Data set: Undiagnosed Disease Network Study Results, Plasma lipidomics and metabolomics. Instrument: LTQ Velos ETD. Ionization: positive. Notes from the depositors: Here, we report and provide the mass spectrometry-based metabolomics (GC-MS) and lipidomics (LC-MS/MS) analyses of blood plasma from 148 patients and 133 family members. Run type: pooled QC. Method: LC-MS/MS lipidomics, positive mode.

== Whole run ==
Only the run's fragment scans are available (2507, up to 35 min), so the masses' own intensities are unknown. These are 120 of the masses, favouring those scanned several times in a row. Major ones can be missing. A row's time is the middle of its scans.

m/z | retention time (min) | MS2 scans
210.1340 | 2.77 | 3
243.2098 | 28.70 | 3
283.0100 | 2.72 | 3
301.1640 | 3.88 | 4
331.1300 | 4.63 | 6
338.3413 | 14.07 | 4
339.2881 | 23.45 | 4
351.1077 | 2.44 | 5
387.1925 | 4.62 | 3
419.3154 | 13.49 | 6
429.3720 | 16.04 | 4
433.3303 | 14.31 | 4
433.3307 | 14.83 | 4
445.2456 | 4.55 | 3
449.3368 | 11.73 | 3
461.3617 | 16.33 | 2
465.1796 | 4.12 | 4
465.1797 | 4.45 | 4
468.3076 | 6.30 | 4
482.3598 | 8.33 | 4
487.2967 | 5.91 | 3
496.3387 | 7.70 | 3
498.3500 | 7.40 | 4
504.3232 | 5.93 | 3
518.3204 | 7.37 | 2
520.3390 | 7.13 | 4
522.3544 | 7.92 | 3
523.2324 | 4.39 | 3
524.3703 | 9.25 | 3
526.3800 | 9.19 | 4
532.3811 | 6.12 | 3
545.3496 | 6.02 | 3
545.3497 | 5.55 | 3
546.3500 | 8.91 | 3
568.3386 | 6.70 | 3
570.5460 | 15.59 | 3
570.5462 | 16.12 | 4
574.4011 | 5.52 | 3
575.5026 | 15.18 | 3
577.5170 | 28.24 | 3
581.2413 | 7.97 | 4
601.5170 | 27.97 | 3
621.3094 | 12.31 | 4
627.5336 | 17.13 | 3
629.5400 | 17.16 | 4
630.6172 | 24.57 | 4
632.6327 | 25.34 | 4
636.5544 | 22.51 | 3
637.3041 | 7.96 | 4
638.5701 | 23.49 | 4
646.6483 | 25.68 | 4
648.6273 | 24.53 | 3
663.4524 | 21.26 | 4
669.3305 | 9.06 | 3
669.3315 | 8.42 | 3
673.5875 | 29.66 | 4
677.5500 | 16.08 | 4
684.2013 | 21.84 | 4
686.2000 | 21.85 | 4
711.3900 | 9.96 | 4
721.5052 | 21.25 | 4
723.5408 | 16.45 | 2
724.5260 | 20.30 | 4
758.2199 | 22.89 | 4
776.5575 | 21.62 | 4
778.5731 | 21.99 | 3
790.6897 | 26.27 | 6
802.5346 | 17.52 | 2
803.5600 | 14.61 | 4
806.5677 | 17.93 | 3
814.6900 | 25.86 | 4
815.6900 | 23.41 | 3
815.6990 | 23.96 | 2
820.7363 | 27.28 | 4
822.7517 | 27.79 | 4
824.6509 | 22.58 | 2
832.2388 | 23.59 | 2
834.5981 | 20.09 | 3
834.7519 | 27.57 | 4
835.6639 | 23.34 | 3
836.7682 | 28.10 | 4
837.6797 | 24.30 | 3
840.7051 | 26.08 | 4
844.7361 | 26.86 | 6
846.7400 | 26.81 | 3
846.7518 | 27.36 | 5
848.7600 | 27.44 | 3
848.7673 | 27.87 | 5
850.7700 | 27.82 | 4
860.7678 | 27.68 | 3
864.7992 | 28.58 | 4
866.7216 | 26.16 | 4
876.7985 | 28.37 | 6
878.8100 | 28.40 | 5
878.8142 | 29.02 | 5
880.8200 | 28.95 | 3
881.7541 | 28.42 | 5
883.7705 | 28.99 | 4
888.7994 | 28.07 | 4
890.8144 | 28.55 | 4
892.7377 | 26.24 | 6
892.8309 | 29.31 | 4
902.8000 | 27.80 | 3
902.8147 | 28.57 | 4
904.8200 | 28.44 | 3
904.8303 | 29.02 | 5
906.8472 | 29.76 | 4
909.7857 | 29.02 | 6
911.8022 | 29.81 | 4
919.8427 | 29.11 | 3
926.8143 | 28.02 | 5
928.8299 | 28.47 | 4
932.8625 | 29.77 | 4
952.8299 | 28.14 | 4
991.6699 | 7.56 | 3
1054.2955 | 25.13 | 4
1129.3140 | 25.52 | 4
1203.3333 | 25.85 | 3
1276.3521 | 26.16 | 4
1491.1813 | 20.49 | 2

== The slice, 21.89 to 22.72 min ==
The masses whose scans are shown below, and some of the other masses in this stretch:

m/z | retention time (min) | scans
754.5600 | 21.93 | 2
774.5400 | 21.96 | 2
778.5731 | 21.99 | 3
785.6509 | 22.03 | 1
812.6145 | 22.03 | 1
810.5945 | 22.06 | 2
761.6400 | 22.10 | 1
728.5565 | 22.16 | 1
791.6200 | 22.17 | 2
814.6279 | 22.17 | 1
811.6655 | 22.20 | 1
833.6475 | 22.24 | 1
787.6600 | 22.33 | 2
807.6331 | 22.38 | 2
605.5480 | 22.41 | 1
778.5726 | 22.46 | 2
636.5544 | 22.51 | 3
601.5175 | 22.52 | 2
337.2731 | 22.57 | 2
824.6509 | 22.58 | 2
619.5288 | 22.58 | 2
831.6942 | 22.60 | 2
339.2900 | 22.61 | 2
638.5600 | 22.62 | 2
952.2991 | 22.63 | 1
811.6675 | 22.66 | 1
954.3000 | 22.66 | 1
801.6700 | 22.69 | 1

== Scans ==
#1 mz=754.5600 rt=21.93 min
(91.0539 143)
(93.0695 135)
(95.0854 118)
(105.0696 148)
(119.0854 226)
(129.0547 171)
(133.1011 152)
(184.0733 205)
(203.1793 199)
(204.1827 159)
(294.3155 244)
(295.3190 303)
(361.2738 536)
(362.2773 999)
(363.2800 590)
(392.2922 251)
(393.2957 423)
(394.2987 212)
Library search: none. Formula: undetermined. Fragments with one fitting formula: 133.1011 C10H13+, 129.0547 C6H9O3+, 119.0854 C9H11+, 105.0696 C8H9+, 95.0854 C7H11+, 93.0695 C7H9+, 91.0539 C7H7+.

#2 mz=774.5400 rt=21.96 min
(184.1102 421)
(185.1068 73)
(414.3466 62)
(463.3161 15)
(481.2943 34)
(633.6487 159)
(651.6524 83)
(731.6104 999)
Ion formula probably C43H78NNaO7P+. This scan alone may not settle the call. Some main peaks are unassigned, so the spectrum may be mixed.

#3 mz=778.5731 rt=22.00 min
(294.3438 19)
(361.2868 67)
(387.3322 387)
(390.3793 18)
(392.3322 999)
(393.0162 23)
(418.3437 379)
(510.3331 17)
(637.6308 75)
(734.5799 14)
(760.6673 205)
Ion formula probably C45H81NO7P+. This scan alone may not settle the call.
Assigned peaks: 361.2868: C20H42O3P+; 392.3322: C28H42N+; 418.3437: C23H49NO3P+

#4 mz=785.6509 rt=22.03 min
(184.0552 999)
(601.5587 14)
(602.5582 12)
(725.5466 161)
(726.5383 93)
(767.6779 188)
Ion formula probably C45H90N2O6P+. Some main peaks are unassigned, so the spectrum may be mixed.

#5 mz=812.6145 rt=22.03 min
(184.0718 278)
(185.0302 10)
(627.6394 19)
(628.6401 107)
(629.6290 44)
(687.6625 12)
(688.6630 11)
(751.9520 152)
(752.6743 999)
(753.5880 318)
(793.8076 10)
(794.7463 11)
Ion formula probably C46H87NO8P+. Some main peaks are unassigned, so the spectrum may be mixed.

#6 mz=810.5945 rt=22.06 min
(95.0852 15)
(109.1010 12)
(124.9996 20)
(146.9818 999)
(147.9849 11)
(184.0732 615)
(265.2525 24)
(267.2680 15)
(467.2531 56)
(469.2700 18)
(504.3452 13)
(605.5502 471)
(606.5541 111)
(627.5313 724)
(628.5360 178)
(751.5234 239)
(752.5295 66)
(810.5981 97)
Ion formula probably C44H86NNaO8P+. This scan alone may not settle the call.
Assigned peaks: 146.9818: C2H5NaO4P+; 467.2531: C23H41NaO6P+; 605.5502: C39H73O4+; 751.5234: C41H77NaO8P+ (C3H9N lost); 810.5981: C44H86NNaO8P+ precursor

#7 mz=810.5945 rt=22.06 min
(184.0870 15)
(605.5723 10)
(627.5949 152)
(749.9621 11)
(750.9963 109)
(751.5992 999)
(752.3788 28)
Ion formula probably C44H86NNaO8P+. This scan alone may not settle the call.
Assigned peaks: 751.5992: C43H85NaO6P+ (CHNO2 lost)

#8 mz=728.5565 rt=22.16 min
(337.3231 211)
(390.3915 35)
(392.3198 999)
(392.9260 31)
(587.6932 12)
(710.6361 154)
Probably PE 36:1, C41H80NO8P, as [M+H-H2O]+. This scan alone may not settle the call.

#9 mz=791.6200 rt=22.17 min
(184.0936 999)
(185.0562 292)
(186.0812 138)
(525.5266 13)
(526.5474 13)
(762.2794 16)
Ion formula probably C47H84NO8+. The selected precursor is its M+1 isotope peak.

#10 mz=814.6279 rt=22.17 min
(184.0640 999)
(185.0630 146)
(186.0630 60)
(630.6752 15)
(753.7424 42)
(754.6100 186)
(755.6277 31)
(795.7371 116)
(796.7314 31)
Probably PC 38:2, C46H88NO8P, as [M+H]+. This scan alone may not settle the call.
Assigned peaks: 754.6100: C44H85NO6P+ (C2H4O2 lost)

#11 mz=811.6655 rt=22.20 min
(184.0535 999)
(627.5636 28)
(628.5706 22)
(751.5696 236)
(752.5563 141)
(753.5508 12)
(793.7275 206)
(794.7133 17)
Ion formula probably C47H92N2O6P+. This scan alone may not settle the call.

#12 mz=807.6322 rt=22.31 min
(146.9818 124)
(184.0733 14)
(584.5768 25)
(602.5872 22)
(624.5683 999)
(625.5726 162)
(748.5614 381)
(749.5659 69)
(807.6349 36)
A weak lead: SM 40:2;O2, C45H89N2O6P, [M+Na]+.
Assigned peaks: 146.9818: C2H5NaO4P+; 748.5614: C42H80NNaO6P+ (C3H9N lost); 807.6349: C45H89N2NaO6P+ precursor

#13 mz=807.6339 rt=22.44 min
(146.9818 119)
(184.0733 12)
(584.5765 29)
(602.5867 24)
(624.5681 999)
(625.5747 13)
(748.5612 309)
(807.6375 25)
A weak lead: SM 40:2;O2, C45H89N2O6P, [M+Na]+.
Assigned peaks: 146.9818: C2H5NaO4P+; 748.5612: C42H80NNaO6P+ (C3H9N lost); 807.6375: C45H89N2NaO6P+ precursor

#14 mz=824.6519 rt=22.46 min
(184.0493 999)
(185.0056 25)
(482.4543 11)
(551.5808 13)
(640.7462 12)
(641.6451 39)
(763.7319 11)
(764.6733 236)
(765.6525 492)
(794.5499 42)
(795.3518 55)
Ion formula probably C48H91NO7P+. This scan alone may not settle the call.
Assigned peaks: 765.6525: C47H90O5P+ (CHNO2 lost)

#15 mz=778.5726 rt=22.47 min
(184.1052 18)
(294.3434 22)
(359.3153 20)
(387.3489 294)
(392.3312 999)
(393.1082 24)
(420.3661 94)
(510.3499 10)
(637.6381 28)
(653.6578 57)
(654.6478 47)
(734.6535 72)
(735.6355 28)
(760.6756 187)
Ion formula probably C45H81NO7P+. This scan alone may not settle the call.
Assigned peaks: 387.3489: C26H45NO+•; 392.3312: C28H42N+

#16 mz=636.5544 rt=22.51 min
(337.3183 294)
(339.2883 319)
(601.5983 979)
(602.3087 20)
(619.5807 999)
Ion formula probably C39H74NO5+. Some main peaks are unassigned, so the spectrum may be mixed.

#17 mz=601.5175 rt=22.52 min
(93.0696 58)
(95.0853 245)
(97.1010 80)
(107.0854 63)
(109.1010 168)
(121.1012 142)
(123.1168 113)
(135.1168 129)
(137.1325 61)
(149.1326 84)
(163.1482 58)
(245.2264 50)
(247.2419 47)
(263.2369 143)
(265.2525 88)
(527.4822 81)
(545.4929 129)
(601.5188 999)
Ion formula probably C39H69O4+.
Assigned peaks: 93.0696: C7H9+; 95.0853: C7H11+; 97.1010: C7H13+; 107.0854: C8H11+; 109.1010: C8H13+; 121.1012: C9H13+; 123.1168: C9H15+; 135.1168: C10H15+; 137.1325: C10H17+; 149.1326: C11H17+; 163.1482: C12H19+; 245.2264: C18H29+; 247.2419: C18H31+; 263.2369: C18H31O+; 265.2525: C18H33O+; 527.4822: C36H63O2+ (C3H6O2 lost); 545.4929: C36H65O3+ (C3H4O lost); 601.5188: C39H69O4+ precursor

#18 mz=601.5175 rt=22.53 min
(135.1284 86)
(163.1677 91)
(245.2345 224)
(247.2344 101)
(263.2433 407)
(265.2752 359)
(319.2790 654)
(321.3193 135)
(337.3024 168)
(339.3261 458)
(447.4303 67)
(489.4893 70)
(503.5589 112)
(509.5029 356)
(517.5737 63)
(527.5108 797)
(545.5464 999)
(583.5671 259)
Ion formula probably C39H69O4+. This scan alone may not settle the call.

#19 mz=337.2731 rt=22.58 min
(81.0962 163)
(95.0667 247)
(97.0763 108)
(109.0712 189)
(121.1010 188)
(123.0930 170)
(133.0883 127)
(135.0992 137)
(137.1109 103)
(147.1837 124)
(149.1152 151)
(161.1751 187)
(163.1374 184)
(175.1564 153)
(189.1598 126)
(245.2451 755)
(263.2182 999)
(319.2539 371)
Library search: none. Formula: undetermined. Fragments with one fitting formula: 121.1010 C9H13+, 97.0763 C5H9N2+.

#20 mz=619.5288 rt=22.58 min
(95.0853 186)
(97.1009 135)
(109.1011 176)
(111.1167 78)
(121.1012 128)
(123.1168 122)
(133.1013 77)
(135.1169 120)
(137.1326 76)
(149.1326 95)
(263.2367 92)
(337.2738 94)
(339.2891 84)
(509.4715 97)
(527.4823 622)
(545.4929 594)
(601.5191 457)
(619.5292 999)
Ion formula probably C39H71O5+.
Assigned peaks: 95.0853: C7H11+; 97.1009: C7H13+; 109.1011: C8H13+; 111.1167: C8H15+; 121.1012: C9H13+; 123.1168: C9H15+; 133.1013: C10H13+; 135.1169: C10H15+; 137.1326: C10H17+; 149.1326: C11H17+; 263.2367: C18H31O+; 337.2738: C21H37O3+; 339.2891: C21H39O3+; 509.4715: C36H61O+; 527.4823: C36H63O2+ (C3H8O3 lost); 545.4929: C36H65O3+ (C3H6O2 lost); 601.5191: C39H69O4+ (H2O lost); 619.5292: C39H71O5+ precursor

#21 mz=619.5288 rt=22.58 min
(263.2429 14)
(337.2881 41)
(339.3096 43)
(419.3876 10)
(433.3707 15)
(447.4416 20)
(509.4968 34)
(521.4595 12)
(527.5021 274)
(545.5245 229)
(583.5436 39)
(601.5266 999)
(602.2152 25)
The ion is C39H71O5+.

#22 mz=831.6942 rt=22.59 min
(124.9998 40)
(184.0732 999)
Likely formula C47H95N2O7P ([M+H]+, ion C47H96N2O7P+).
Assigned peaks: 184.0732: C5H15NO4P+

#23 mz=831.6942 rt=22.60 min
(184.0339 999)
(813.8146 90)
Ion formula probably C47H96N2O7P+. This scan alone may not settle the call.

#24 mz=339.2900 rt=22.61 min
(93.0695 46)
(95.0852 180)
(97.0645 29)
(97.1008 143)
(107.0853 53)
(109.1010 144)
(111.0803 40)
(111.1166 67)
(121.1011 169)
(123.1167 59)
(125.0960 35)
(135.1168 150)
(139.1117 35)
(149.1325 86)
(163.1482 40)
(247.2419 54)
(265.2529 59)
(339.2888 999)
Likely formula C21H40O4 ([M+H-H2O]+, ion C21H39O3+).
Assigned peaks: 93.0695: C7H9+; 95.0852: C7H11+; 97.0645: C6H9O+; 97.1008: C7H13+; 107.0853: C8H11+; 109.1010: C8H13+; 111.0803: C7H11O+; 111.1166: C8H15+; 121.1011: C9H13+; 123.1167: C9H15+; 125.0960: C8H13O+; 135.1168: C10H15+; 139.1117: C9H15O+; 149.1325: C11H17+; 163.1482: C12H19+; 247.2419: C18H31+ (C3H8O3 lost); 265.2529: C18H33O+ (C3H6O2 lost); 339.2888: C21H39O3+ precursor

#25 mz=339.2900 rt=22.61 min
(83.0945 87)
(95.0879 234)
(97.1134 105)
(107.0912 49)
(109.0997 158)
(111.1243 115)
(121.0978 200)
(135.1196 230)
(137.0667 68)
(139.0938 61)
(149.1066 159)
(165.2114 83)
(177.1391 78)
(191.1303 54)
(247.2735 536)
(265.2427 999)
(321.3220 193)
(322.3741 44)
The ion is C21H39O3+. This scan alone may not settle the call.

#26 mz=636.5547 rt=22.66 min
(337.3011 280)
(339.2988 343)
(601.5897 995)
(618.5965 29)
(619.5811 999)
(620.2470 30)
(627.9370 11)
Likely inorganic or metal-containing ion.

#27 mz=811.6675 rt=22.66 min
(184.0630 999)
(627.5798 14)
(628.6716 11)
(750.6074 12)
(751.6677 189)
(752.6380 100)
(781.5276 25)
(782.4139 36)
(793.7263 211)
Probably SM 42:3;O2, C47H91N2O6P, as [M+H]+. This scan alone may not settle the call.
Assigned peaks: 184.0630: C11H8N2O+•

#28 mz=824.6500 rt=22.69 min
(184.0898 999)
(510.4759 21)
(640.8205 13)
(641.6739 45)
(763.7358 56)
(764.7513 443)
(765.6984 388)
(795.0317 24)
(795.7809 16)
Ion formula probably C48H91NO7P+. This scan alone may not settle the call.

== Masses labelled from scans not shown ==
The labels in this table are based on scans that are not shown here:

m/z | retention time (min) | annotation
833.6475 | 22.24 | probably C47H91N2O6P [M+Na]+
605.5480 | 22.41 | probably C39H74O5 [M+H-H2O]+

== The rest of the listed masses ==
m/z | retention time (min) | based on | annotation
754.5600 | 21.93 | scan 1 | not assigned
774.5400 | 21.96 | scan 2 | tentatively C43H78NNaO7P+ (the spectrum may be mixed)
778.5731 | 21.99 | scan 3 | tentatively C45H81NO7P+
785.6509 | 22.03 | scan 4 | tentatively C45H90N2O6P+ (the spectrum may be mixed)
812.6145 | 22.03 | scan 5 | tentatively C46H87NO8P+ (the spectrum may be mixed)
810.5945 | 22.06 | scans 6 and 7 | tentatively C44H86NNaO8P+
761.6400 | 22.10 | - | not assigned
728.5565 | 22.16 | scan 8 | likely PE 36:1, C41H80NO8P [M+H-H2O]+
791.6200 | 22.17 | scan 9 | perhaps an isotope peak of C47H84NO8+
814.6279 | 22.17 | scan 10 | likely PC 38:2, C46H88NO8P [M+H]+
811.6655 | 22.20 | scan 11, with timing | probably [M+H]+ of the molecule that gives 833.6475 (C47H91N2O6P)
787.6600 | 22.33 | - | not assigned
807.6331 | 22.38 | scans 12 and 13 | tentatively SM 40:2;O2, C45H89N2O6P [M+Na]+
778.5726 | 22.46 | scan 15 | tentatively C45H81NO7P+
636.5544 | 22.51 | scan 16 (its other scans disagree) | tentatively C39H74NO5+ (the spectrum may be mixed)
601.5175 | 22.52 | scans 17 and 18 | tentatively C39H69O4+
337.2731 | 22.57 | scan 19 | not assigned
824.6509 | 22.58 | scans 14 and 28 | tentatively C48H91NO7P+
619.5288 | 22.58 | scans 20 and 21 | tentatively C39H71O5+
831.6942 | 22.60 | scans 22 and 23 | probably C47H95N2O7P [M+H]+
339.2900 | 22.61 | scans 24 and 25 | probably C21H40O4 [M+H-H2O]+
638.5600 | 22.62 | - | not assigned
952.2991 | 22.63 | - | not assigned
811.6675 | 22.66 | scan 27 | likely SM 42:3;O2, C47H91N2O6P [M+H]+
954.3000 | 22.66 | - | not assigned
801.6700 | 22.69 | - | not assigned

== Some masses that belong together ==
- At 22.24 min, 2 masses probably come from one molecule, C47H91N2O6P: 833.6475 [M+Na]+ and 811.6655 [M+H]+.